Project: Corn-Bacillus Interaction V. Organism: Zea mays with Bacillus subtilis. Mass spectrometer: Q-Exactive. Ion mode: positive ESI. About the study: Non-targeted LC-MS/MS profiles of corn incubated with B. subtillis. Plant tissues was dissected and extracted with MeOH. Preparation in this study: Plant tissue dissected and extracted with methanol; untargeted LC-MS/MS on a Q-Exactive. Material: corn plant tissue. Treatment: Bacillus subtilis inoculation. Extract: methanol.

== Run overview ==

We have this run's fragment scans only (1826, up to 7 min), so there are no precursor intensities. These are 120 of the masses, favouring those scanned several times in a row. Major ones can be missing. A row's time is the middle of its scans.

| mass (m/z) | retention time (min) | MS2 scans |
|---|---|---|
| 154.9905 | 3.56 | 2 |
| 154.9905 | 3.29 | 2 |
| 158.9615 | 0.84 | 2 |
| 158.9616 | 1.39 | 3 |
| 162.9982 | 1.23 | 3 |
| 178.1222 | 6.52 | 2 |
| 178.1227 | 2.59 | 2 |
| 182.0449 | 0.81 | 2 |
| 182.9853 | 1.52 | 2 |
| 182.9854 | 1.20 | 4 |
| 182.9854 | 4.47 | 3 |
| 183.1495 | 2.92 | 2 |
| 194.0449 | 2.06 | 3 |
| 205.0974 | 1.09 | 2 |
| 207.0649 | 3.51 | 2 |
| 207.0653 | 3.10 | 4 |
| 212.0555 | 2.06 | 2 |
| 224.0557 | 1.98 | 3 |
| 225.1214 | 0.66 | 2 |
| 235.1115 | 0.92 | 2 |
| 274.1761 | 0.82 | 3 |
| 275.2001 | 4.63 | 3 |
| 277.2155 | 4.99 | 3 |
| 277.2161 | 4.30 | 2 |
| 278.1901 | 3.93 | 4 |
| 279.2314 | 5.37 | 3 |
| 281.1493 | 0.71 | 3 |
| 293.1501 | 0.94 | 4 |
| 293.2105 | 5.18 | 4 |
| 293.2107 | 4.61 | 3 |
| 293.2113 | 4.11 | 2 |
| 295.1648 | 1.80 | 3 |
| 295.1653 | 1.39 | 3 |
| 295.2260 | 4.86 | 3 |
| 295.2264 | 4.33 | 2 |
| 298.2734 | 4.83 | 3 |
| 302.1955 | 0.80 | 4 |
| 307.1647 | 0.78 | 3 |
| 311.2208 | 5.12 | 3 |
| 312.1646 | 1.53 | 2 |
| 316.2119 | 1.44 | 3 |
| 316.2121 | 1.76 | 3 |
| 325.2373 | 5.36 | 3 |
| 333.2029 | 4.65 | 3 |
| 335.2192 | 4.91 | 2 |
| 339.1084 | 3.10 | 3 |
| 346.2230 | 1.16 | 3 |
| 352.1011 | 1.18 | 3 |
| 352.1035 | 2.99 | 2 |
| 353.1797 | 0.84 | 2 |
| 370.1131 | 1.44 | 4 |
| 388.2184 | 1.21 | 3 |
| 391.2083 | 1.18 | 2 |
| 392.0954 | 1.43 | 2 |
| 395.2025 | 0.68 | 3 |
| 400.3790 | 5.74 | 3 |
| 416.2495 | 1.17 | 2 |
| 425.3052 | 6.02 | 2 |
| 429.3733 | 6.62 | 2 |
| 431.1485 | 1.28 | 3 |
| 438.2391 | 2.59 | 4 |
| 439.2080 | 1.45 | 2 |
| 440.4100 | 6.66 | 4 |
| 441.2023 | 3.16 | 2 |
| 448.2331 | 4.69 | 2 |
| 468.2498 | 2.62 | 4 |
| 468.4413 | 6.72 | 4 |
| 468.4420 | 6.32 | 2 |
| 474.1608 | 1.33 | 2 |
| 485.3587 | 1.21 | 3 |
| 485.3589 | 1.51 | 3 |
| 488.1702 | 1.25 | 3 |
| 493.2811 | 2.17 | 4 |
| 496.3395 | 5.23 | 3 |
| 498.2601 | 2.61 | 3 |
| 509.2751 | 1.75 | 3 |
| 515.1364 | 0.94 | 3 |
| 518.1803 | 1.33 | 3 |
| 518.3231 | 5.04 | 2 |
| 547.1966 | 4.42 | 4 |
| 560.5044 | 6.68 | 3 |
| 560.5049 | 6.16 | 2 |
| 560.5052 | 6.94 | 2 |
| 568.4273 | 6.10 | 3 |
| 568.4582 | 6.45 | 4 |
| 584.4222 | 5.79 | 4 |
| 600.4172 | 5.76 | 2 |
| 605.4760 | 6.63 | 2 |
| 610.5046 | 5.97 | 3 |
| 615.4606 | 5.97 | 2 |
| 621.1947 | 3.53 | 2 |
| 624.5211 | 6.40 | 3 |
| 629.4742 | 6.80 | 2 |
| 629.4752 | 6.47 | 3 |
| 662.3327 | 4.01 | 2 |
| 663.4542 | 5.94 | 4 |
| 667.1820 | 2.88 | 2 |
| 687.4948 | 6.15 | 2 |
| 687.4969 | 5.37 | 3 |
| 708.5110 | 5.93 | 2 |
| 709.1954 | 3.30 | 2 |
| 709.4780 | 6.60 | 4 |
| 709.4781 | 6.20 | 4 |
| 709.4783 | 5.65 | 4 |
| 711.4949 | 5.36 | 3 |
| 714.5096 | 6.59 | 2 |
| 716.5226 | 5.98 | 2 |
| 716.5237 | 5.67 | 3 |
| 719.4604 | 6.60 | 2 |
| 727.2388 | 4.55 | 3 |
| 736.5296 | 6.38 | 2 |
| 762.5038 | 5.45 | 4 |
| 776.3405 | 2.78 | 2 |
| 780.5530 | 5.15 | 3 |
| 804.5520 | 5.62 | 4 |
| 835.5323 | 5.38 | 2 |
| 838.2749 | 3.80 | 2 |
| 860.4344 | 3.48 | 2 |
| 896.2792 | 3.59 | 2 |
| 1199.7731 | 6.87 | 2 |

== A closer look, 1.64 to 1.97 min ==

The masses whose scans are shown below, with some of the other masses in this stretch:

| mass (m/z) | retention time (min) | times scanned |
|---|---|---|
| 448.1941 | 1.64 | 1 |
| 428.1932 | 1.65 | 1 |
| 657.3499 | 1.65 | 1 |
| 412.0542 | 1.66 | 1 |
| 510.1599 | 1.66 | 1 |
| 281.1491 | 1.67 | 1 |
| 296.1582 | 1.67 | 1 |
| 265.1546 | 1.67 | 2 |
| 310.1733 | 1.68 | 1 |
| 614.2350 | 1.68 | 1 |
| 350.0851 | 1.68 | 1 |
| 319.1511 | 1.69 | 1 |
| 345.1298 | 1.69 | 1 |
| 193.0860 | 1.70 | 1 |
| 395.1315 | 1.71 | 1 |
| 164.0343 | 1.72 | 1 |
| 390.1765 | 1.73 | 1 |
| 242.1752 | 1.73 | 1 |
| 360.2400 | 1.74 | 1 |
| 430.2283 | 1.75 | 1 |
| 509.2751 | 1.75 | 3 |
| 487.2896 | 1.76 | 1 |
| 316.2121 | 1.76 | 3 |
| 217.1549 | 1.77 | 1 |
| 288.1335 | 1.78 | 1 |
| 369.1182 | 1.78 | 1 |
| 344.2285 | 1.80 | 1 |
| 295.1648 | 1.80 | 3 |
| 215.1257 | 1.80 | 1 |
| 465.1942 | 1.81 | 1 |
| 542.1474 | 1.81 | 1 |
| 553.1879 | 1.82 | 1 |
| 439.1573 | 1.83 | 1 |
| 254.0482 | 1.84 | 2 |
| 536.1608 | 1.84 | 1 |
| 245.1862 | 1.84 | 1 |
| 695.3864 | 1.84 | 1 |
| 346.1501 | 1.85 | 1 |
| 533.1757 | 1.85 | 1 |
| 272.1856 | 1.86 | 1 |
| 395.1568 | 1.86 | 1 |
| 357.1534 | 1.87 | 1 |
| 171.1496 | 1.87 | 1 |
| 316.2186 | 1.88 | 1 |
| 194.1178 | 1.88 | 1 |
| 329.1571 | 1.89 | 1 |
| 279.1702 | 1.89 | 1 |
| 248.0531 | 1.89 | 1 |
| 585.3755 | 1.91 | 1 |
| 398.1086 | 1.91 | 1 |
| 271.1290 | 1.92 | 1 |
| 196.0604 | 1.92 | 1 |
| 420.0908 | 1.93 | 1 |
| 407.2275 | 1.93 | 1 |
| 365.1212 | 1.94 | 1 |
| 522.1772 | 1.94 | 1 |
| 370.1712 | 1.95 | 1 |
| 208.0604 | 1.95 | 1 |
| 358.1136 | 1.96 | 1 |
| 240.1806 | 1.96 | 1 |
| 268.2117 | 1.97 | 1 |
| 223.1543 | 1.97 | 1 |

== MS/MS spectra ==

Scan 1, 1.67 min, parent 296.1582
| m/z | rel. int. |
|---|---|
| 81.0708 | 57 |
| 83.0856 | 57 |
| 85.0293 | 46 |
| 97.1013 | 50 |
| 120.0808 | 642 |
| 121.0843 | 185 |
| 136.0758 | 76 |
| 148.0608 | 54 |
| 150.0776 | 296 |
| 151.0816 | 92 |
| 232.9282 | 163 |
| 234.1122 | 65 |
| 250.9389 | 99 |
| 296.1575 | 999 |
Composition C12H23N3NaO4+; not identified further. Another ion of the same compound would help confirm this.

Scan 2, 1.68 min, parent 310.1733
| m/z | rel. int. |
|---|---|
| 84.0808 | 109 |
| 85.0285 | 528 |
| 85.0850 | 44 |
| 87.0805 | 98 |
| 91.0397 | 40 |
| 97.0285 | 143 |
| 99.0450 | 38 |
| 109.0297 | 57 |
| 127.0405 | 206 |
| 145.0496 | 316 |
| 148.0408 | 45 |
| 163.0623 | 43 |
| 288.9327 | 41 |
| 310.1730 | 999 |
Low-mass fragments fit 91.0397 C3H7O3+, 85.0285 C4H5O2+, 84.0808 C5H10N+.

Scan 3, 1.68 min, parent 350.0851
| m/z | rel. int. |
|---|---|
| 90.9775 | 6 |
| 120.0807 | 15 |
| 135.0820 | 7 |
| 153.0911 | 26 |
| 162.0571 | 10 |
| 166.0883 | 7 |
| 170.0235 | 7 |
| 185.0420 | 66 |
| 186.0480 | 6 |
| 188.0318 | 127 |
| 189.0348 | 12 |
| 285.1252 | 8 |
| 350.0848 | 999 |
Ion C14H17NNaO8+, likely [M+Na]+ of C14H17NO8; structure open. This scan alone may not settle the call.
Candidates for C14H17NO8 [M+Na]+, with the chance of each: HBOA + O-Hex, O=C1Nc2ccccc2OC1OC1OC(CO)C(O)C(O)C1O 0.31; O=C1Oc2ccccc2NC1OC1OC(CO)C(O)C(O)C1O 0.05; other 0.64
Annotated peaks: 120.0807: C8H10N+; 153.0911: C9H13O2+ (C5H4NNaO6 lost); 185.0420: C6H10NaO5+ (C8H7NO3 lost); 188.0318: C8H7NNaO3+ (C6H10O5 lost); 350.0848: C14H17NNaO8+ (precursor)

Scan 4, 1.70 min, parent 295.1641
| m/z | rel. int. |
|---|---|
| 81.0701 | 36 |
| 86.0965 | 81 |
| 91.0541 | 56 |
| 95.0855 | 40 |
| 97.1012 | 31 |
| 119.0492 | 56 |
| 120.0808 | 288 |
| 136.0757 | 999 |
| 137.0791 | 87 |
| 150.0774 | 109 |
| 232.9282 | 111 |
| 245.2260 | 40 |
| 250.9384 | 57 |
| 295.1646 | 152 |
[M+H]+ of C15H22N2O4. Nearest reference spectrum H-Tyr-Leu-OH, NC(Cc1ccc(O)cc1)C(=O)NC(CC(C)C)C(=O)O; the fit is partial, so an isomer is as likely. Ambiguous: H-Tyr-Ile-OH (CCC(C)C(NC(=O)C(N)Cc1ccc(O)cc1)C(=O)O) fits too. Class: Organic acids and derivatives > Carboxylic acids and derivatives.
Annotated peaks: 86.0965: C5H12N+; 91.0541: C7H7+; 119.0492: C8H7O+ (C7H16N2O3 lost); 120.0808: C8H10N+ (C7H13NO4 lost); 136.0757: C8H10NO+ (C7H13NO3 lost); 295.1646: C15H23N2O4+ (precursor)

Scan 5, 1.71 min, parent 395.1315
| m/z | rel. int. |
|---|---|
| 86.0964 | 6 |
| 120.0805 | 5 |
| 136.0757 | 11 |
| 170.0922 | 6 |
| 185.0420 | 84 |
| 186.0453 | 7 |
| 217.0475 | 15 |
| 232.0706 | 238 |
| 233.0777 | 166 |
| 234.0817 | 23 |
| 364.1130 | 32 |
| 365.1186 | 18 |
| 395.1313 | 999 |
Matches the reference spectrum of Syringin. Formula C17H24O9, ion [M+Na]+, structure c1(OC2OC(CO)C(O)C(O)C2O)c(OC)cc(C=CCO)cc1OC. Regioisomers cannot be ruled out by MS2. Class: Organooxygen compounds.
Annotated peaks: 185.0420: C6H10NaO5+; 217.0475: C10H10NaO4+ (C7H14O5 lost); 232.0706: C11H13NaO4+•; 233.0777: C11H14NaO4+ (C6H10O5 lost); 364.1130: C16H21NaO8+•; 395.1313: C17H24NaO9+ (precursor)

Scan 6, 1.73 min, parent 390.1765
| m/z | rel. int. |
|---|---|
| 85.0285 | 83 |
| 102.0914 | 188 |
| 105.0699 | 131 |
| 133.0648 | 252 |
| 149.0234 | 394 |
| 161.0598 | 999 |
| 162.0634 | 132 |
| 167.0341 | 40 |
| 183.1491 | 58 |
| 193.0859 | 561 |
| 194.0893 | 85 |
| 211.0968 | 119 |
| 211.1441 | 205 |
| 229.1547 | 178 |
Appears at about the same time as scan 5, and the two masses fit one molecule, C17H24O9, as [M+Na]+ there and [M+NH4]+ here. So this ion is probably C17H28NO9+.
Annotated peaks: 85.0285: C4H5O2+; 105.0699: C8H9+; 133.0648: C9H9O+; 149.0234: C8H5O3+; 161.0598: C10H9O2+; 193.0859: C11H13O3+ (C6H15NO6 lost); 211.0968: C11H15O4+ (C6H13NO5 lost)

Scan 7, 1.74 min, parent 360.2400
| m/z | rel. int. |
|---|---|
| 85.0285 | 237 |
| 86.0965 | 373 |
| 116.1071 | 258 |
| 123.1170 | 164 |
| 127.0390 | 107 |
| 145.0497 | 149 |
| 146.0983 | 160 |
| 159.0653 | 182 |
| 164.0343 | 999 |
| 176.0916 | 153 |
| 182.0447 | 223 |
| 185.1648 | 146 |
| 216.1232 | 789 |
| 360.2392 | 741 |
Low-mass fragments fit 123.1170 C9H15+, 86.0965 C5H12N+, 85.0285 C4H5O2+.

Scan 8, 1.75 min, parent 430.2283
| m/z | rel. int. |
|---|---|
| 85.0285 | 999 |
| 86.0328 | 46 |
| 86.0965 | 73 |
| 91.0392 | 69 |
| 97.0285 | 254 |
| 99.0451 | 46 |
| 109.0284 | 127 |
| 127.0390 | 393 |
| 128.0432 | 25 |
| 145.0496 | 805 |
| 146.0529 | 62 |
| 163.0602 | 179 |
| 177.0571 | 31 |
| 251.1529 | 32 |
Ion C17H36NO11+, likely [M+NH4]+ of C17H32O11; structure open. Likely class: Fatty Acyls.
Candidates for C17H32O11 [M+NH4]+, with the chance of each: CCCCCOC1OC(CO)C(OC2OC(CO)C(O)C(O)C2O)C(O)C1O 0.07; CCCC(C)OC1OC(COC2OC(CO)C(O)C(O)C2O)C(O)C(O)C1O 0.04; Isopentyl gentiobioside, CC(C)CCOC1OC(COC2OC(CO)C(O)C(O)C2O)C(O)C(O)C1O 0.03; other 0.86
Annotated peaks: 85.0285: C4H5O2+; 91.0392: C3H7O3+; 97.0285: C5H5O2+; 99.0451: C5H7O2+; 109.0284: C6H5O2+; 127.0390: C6H7O3+; 145.0496: C6H9O4+; 163.0602: C6H11O5+

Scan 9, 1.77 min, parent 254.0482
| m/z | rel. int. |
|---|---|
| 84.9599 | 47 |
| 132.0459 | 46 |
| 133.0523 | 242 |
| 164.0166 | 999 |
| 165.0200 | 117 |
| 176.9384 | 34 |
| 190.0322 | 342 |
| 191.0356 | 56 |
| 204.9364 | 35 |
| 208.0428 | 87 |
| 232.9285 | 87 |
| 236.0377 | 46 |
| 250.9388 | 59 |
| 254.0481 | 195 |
Ion C11H12NO4S+, likely [M+H]+ of C11H11NO4S; structure open. Likely class: Indoles and derivatives.
Annotated peaks: 133.0523: C8H7NO+•; 164.0166: C8H6NOS+ (C3H6O3 lost); 190.0322: C10H8NOS+ (CH2O2 + H2O lost); 208.0428: C10H10NO2S+ (CH2O2 lost); 236.0377: C11H10NO3S+ (H2O lost); 254.0481: C11H12NO4S+ (precursor)

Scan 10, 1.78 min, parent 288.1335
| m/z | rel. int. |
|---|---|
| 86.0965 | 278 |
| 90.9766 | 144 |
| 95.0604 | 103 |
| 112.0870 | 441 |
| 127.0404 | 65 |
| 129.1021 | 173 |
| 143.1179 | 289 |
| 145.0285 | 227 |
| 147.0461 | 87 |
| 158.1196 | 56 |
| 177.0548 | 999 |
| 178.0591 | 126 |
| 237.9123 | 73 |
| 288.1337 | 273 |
Composition C15H18N3O3+; not identified further.
Annotated peaks: 86.0965: C5H12N+; 95.0604: C5H7N2+ (C10H11NO3 lost); 112.0870: C5H10N3+ (C10H8O3 lost); 129.1021: C6H13N2O+ (C9H5NO2 lost); 145.0285: C9H5O2+ (C6H13N3O lost); 177.0548: C10H9O3+ (C5H9N3 lost); 288.1337: C15H18N3O3+ (precursor)

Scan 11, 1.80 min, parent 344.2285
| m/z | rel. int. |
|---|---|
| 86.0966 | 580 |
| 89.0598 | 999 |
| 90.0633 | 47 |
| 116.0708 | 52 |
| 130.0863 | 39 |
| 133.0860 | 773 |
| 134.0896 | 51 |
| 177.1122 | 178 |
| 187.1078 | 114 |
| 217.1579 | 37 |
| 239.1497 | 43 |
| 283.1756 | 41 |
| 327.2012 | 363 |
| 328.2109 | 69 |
Composition C14H34NO8+; not identified further. Likely class: Organooxygen compounds.
Annotated peaks: 89.0598: C4H9O2+; 133.0860: C6H13O3+; 177.1122: C8H17O4+; 239.1497: C10H23O6+ (C4H11NO2 lost); 283.1756: C12H27O7+ (C2H7NO lost); 327.2012: C14H31O8+ (NH3 lost)

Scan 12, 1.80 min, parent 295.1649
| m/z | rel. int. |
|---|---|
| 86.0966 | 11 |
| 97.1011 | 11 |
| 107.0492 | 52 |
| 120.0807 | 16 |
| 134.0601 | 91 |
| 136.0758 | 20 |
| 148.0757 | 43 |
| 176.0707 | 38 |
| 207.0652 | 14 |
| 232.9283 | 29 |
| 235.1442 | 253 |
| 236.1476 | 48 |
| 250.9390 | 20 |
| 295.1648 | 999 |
[M+H]+ of C15H22N2O4; a weak lead is H-Tyr-Leu-OH, CC(C)CC(NC(=O)C(N)Cc1ccc(O)cc1)C(=O)O or something close to it. Likely class: Carboxylic acids and derivatives. This scan alone may not settle the call.
Candidates for C15H22N2O4 [M+H]+, with the chance of each: H-Tyr-Leu-OH, CC(C)CC(NC(=O)C(N)Cc1ccc(O)cc1)C(=O)O 0.05; H-Tyr-Ile-OH, CCC(C)C(NC(=O)C(N)Cc1ccc(O)cc1)C(=O)O 0.05; CCCCC(NC(=O)C(N)Cc1ccc(O)cc1)C(=O)O 0.03; other 0.87
Annotated peaks: 86.0966: C5H12N+; 97.1011: C7H13+ (C8H10N2O4 lost); 107.0492: C7H7O+ (C8H16N2O3 lost); 120.0807: C8H10N+ (C7H13NO4 lost); 134.0601: C8H8NO+ (C7H15NO3 lost); 136.0758: C8H10NO+ (C7H13NO3 lost); 148.0757: C9H10NO+ (C6H13NO3 lost); 176.0707: C10H10NO2+ (C5H13NO2 lost); 207.0652: C11H11O4+ (C4H12N2 lost); 235.1442: C13H19N2O2+ (C2H4O2 lost); 295.1648: C15H23N2O4+ (precursor)

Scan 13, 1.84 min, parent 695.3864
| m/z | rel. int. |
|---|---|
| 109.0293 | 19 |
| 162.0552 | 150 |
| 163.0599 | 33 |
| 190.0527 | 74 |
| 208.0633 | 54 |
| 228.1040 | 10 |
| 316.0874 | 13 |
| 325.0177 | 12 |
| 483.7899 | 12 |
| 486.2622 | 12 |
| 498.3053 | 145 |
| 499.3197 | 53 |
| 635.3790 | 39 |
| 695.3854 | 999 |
Low-mass fragments fit 109.0293 C6H5O2+.

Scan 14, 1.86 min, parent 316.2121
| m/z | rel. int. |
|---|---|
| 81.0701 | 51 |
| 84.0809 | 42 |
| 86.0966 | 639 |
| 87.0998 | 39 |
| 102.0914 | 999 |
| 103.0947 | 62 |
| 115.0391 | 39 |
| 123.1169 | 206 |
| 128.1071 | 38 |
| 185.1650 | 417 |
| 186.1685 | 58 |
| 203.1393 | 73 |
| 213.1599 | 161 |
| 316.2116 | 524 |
Best ion formula, uncertain: C16H30NO5+. This scan alone may not settle the call.
Annotated peaks: 81.0701: C6H9+; 84.0809: C5H10N+; 86.0966: C5H12N+; 102.0914: C5H12NO+; 123.1169: C9H15+ (C7H15NO5 lost); 316.2116: C16H30NO5+ (precursor)

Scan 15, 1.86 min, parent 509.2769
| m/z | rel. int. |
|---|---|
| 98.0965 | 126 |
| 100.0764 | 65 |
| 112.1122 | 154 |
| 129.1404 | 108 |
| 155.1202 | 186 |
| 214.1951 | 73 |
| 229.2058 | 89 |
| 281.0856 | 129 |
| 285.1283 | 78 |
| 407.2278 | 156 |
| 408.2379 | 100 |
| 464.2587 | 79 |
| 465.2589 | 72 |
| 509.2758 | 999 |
Ion C28H37N4O5+, likely [M+H]+ of C28H36N4O5; structure open. This scan alone may not settle the call.
Annotated peaks: 98.0965: C6H12N+; 100.0764: C5H10NO+; 112.1122: C7H14N+; 285.1283: C21H17O+; 407.2278: C20H31N4O5+ (C8H6 lost); 408.2379: C20H32N4O5+•; 509.2758: C28H37N4O5+ (precursor)

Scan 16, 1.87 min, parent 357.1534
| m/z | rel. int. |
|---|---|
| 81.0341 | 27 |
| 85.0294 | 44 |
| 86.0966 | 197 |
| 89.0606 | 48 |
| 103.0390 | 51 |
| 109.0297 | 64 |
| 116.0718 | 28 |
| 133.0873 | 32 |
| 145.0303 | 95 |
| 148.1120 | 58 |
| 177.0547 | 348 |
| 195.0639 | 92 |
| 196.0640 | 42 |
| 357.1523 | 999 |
Low-mass fragments fit 148.1120 C10H14N+, 103.0390 C4H7O3+, 89.0606 C4H9O2+, 86.0966 C5H12N+, 85.0294 C4H5O2+, 81.0341 C5H5O+.

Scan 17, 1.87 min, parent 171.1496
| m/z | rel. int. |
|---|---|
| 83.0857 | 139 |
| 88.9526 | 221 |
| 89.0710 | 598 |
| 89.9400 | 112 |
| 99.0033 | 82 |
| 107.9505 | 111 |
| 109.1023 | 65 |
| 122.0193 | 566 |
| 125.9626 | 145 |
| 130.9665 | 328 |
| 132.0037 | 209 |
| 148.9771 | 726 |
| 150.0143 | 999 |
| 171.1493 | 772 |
Best ion formula, uncertain: C9H19N2O+. The call may need more than this one scan. Much of the strong signal is not assigned to this ion.

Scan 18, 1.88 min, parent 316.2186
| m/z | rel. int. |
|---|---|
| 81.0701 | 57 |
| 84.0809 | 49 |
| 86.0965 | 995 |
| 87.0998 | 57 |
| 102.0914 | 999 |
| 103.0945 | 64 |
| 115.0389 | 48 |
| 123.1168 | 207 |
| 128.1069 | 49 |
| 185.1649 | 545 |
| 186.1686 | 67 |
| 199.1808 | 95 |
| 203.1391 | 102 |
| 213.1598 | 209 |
Low-mass fragments fit 86.0965 C5H12N+, 81.0701 C6H9+.

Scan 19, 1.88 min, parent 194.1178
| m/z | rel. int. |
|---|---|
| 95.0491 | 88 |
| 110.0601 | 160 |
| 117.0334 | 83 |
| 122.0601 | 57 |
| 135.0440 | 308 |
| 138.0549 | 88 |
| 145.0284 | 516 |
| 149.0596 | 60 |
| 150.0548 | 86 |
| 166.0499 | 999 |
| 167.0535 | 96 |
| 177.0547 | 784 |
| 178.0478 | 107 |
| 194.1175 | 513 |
Best ion formula, uncertain: C11H16NO2+. Much of the strong signal is not assigned to this ion.

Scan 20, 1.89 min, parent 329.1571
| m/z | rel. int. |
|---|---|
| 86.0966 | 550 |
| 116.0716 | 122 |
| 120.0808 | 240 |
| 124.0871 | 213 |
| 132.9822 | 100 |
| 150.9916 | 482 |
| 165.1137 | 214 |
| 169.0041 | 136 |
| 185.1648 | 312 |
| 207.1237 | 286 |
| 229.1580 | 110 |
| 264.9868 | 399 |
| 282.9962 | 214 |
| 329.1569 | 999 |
Low-mass fragments fit 120.0808 C8H10N+, 86.0966 C5H12N+.

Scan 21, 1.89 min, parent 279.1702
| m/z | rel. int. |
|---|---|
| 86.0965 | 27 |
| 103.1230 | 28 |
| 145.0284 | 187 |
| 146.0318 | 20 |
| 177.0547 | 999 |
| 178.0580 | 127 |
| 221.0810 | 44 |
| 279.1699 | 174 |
[M+H]+ of C15H22N2O3; best candidate, uncertain: Feruloylcadaverine, COc1cc(C=CC(=O)NCCCCCN)ccc1O. Likely class: Cinnamic acids and derivatives.
Candidates for C15H22N2O3 [M+H]+, with the chance of each: Feruloylcadaverine, COc1cc(C=CC(=O)NCCCCCN)ccc1O 0.68; other 0.32
Annotated peaks: 145.0284: C9H5O2+; 177.0547: C10H9O3+ (C5H14N2 lost); 279.1699: C15H23N2O3+ (precursor)

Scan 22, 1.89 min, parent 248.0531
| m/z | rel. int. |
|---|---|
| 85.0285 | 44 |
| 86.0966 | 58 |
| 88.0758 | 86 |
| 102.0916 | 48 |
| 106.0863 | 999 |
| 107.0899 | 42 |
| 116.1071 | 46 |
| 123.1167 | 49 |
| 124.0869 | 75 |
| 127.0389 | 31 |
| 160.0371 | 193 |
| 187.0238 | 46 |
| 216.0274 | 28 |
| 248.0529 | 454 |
Composition C10H11NNaO5+; not identified further. Another ion of the same compound would help confirm this. Much of the strong signal is not assigned to this ion.

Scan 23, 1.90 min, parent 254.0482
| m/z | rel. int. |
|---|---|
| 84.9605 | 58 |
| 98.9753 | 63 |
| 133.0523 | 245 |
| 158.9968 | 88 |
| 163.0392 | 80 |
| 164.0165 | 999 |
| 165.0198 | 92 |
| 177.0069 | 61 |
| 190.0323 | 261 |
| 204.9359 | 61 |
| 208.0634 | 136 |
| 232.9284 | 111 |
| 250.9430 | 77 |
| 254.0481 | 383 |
Candidate ion formulas, none certain: C11H12NO4S+, score 0.70. If right, neutral C11H11NO4S, [M+H]+. Under C11H12NO4S+: assigned ions: 190.0323 C10H8NOS+, 164.0165 C8H6NOS+, 163.0392 C9H7O3+, 98.9753 H3O4S+. Neutral losses: CH2O2 + H2O to 190.0323.

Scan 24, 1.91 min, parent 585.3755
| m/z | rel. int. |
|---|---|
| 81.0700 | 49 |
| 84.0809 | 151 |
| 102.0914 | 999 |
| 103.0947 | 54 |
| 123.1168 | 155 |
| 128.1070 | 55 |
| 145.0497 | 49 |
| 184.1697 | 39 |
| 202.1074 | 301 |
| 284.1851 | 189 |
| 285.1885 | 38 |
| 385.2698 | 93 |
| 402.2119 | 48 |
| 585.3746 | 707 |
Best ion formula, uncertain: C30H53N2O9+.
Candidates for C30H52N2O9 [M+H]+, with the chance of each: CC1(C)CC(OC(=O)CCC(=O)OC2CC(C)(C)N(CCOC(=O)CCC(=O)O)C(C)(C)C2)CC(C)(C)N1CCO (in silico) 0.10; other 0.90
Annotated peaks: 81.0700: C6H9+; 84.0809: C5H10N+; 102.0914: C5H12NO+; 123.1168: C9H15+; 128.1070: C7H14NO+; 145.0497: C6H9O4+; 202.1074: C9H16NO4+; 284.1851: C15H26NO4+; 385.2698: C20H37N2O5+; 402.2119: C19H32NO8+ (C11H21NO lost); 585.3746: C30H53N2O9+ (precursor)

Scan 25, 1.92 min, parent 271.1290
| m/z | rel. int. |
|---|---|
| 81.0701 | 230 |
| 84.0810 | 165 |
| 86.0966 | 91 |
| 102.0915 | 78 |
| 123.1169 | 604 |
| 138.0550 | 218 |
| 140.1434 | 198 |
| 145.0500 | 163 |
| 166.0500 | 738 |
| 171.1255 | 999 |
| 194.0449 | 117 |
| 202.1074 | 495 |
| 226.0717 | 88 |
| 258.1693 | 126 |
Best ion formula, uncertain: C12H19N2O5+. This scan alone may not settle the call.
Annotated peaks: 81.0701: C6H9+ (C6H10N2O5 lost); 84.0810: C5H10N+ (C7H9NO5 lost); 86.0966: C5H12N+ (C7H7NO5 lost); 102.0915: C5H12NO+ (C7H7NO4 lost); 123.1169: C9H15+ (C3H4N2O5 lost); 138.0550: C7H8NO2+ (C5H11NO3 lost); 140.1434: C9H18N+ (C3HNO5 lost); 145.0500: C6H9O4+ (C6H10N2O lost); 166.0500: C8H8NO3+ (C4H11NO2 lost); 194.0449: C9H8NO4+; 202.1074: C9H16NO4+ (C3H3NO lost); 226.0717: C10H12NO5+ (C2H7N lost)

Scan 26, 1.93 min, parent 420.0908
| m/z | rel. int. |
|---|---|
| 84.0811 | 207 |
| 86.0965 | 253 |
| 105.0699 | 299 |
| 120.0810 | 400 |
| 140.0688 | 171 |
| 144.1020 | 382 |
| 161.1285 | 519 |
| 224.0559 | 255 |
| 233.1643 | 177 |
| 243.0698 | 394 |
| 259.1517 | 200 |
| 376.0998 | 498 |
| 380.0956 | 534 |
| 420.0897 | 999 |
Ion C17H19NNaO10+, likely [M+Na]+ of C17H19NO10; structure open. This scan alone may not settle the call.
Candidates for C17H19NO10 [M+Na]+, with the chance of each: O=C(O)CC(=O)OCC1OC(OC2C(O)=Nc3ccccc32)C(O)C(O)C1O (in silico) 0.11; O=C(O)CC(=O)OCC1OC(Oc2cc3cc[nH]c3cc2O)C(O)C(O)C1O 0.03; other 0.86
Annotated peaks: 84.0811: C5H10N+; 86.0965: C5H12N+; 105.0699: C8H9+; 120.0810: C8H10N+; 140.0688: C5H11NNaO2+; 144.1020: C7H14NO2+; 224.0559: C10H10NO5+ (C7H9NaO5 lost); 243.0698: C7H15O9+ (C10H4NNaO lost); 376.0998: C16H19NNaO8+ (CO2 lost); 420.0897: C17H19NNaO10+ (precursor)

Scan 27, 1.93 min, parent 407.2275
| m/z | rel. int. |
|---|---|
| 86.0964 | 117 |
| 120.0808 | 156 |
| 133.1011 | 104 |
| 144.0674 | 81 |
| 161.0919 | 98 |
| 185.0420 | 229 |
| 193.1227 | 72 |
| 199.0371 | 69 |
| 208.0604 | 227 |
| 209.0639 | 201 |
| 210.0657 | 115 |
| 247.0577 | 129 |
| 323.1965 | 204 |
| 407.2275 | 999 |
Ion C18H32N4NaO5+, likely [M+Na]+ of C18H32N4O5; structure open. This scan alone may not settle the call.
Candidates for C18H32N4O5 [M+Na]+, with the chance of each: CCC(C)C(N)C(=O)NCC(=O)N1CCCC1C(=O)NC(C(=O)O)C(C)C (in silico) 0.06; CC(C)CC(N)C(=O)NCC(=O)N1CCCC1C(=O)NC(C(=O)O)C(C)C (in silico) 0.05; other 0.89
Annotated peaks: 86.0964: C5H12N+; 120.0808: C8H10N+; 133.1011: C10H13+; 144.0674: C9H8N2+•; 161.0919: C6H13N2O3+; 185.0420: C6H10NaO5+; 193.1227: C12H17O2+; 208.0604: C10H10NO4+; 209.0639: C6H10N4NaO3+ (C12H22O2 lost); 210.0657: C12H8N3O+; 247.0577: C11H12NaO5+ (C7H20N4 lost); 323.1965: C17H27N2O4+ (CH5N2NaO lost); 407.2275: C18H32N4NaO5+ (precursor)

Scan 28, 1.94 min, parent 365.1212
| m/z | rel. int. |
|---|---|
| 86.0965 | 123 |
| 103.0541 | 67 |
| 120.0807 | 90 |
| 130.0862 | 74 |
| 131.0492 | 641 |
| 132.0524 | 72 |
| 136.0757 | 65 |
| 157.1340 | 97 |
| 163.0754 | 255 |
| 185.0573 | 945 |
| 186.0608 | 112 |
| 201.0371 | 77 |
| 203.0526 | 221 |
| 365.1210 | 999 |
Neutral losses: C6H12O6 to 185.0573. Low-mass fragments fit 157.1340 C8H17N2O+, 120.0807 C8H10N+, 103.0541 C8H7+, 86.0965 C5H12N+.

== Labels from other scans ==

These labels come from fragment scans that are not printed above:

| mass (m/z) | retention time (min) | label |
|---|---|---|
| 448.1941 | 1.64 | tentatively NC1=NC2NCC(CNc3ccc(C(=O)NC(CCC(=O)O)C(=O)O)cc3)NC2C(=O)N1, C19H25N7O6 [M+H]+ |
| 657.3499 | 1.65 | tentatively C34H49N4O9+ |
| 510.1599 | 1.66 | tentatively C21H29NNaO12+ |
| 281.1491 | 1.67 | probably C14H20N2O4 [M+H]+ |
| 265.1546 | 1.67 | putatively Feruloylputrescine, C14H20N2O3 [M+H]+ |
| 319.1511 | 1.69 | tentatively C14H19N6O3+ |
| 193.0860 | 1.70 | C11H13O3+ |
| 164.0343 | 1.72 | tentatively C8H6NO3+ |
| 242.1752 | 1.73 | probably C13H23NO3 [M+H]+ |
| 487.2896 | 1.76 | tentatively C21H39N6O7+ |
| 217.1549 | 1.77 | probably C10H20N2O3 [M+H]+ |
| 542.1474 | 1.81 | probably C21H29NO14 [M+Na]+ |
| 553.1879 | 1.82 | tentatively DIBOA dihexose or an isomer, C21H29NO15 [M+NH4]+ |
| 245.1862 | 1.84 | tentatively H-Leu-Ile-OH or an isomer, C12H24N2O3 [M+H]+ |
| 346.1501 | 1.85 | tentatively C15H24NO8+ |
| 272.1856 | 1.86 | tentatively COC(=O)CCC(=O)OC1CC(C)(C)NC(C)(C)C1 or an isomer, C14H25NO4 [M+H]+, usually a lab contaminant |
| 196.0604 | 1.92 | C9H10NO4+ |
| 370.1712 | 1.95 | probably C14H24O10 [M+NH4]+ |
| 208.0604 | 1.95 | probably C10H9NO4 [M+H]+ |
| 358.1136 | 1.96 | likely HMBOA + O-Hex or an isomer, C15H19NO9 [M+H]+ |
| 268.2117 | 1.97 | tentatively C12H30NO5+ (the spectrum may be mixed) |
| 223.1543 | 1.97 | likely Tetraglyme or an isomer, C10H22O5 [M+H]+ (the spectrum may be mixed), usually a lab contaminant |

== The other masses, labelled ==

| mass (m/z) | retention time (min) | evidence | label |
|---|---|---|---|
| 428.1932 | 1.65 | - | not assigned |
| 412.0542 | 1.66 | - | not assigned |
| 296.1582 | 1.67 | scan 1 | probably C12H23N3NaO4+ |
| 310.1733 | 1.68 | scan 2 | not assigned |
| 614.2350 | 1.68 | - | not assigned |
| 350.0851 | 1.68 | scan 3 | probably C14H17NO8 [M+Na]+ |
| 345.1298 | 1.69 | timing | probably [M+NH4]+ of the molecule that gives 350.0851 (C14H17NO8) |
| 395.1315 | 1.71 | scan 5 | putatively Syringin or an isomer, C17H24O9 [M+Na]+ |
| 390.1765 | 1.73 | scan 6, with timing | probably [M+NH4]+ of the molecule that gives 395.1315 (putatively Syringin or an isomer) |
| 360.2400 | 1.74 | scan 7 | not assigned |
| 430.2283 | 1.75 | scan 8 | probably C17H32O11 [M+NH4]+ |
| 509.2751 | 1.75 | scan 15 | probably C28H36N4O5 [M+H]+ |
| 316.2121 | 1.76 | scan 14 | tentatively C16H30NO5+ |
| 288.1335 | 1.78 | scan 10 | C15H18N3O3+ |
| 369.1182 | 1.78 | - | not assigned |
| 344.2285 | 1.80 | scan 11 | C14H34NO8+ |
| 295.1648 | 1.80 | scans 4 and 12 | tentatively H-Tyr-Leu-OH or an isomer, C15H22N2O4 [M+H]+ |
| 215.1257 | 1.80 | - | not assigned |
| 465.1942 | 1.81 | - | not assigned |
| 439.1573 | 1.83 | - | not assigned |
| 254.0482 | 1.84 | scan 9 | probably C11H11NO4S [M+H]+ |
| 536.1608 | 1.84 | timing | probably [M+H]+ of the molecule that gives 553.1879 (tentatively DIBOA dihexose or an isomer) |
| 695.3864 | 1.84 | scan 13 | not assigned |
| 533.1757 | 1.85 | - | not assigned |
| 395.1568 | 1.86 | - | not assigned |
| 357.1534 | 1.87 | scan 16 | not assigned |
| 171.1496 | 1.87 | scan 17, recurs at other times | tentatively C9H19N2O+ (the spectrum may be mixed) (perhaps background, or a peak's tail) |
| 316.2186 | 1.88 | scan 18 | not assigned |
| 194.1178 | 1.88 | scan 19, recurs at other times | tentatively C11H16NO2+ (the spectrum may be mixed) (perhaps background, or a peak's tail) |
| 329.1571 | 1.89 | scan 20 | not assigned |
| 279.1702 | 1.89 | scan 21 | tentatively Feruloylcadaverine, C15H22N2O3 [M+H]+ |
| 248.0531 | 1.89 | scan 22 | probably C10H11NNaO5+ (the spectrum may be mixed) |
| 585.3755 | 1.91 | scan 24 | tentatively C30H53N2O9+ |
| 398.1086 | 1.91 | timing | probably [M+H]+ of the molecule that gives 420.0908 (C17H19NO10) |
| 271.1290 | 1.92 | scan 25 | tentatively C12H19N2O5+ |
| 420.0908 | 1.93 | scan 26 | probably C17H19NO10 [M+Na]+ |
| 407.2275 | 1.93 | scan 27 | probably C18H32N4O5 [M+Na]+ |
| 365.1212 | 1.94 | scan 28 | not assigned |
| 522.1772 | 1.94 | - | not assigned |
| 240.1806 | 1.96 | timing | probably [M+NH4]+ of the molecule that gives 223.1543 (likely Tetraglyme or an isomer), usually a lab contaminant |

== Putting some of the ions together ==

- At 1.68 min, 2 masses probably come from one molecule, C14H17NO8: 350.0851 [M+Na]+ and 345.1298 [M+NH4]+.
- At 1.71 min, 2 masses probably come from one molecule, putatively Syringin or an isomer (C17H24O9): 395.1315 [M+Na]+ and 390.1765 [M+NH4]+.
- At 1.82 min, 2 masses probably come from one molecule, tentatively DIBOA dihexose or an isomer (C21H29NO15): 553.1879 [M+NH4]+ and 536.1608 [M+H]+.
- At 1.93 min, 2 masses probably come from one molecule, C17H19NO10: 420.0908 [M+Na]+ and 398.1086 [M+H]+.
- At 1.97 min, 2 masses probably come from one molecule, likely Tetraglyme or an isomer (C10H22O5), usually a lab contaminant: 223.1543 [M+H]+ and 240.1806 [M+NH4]+.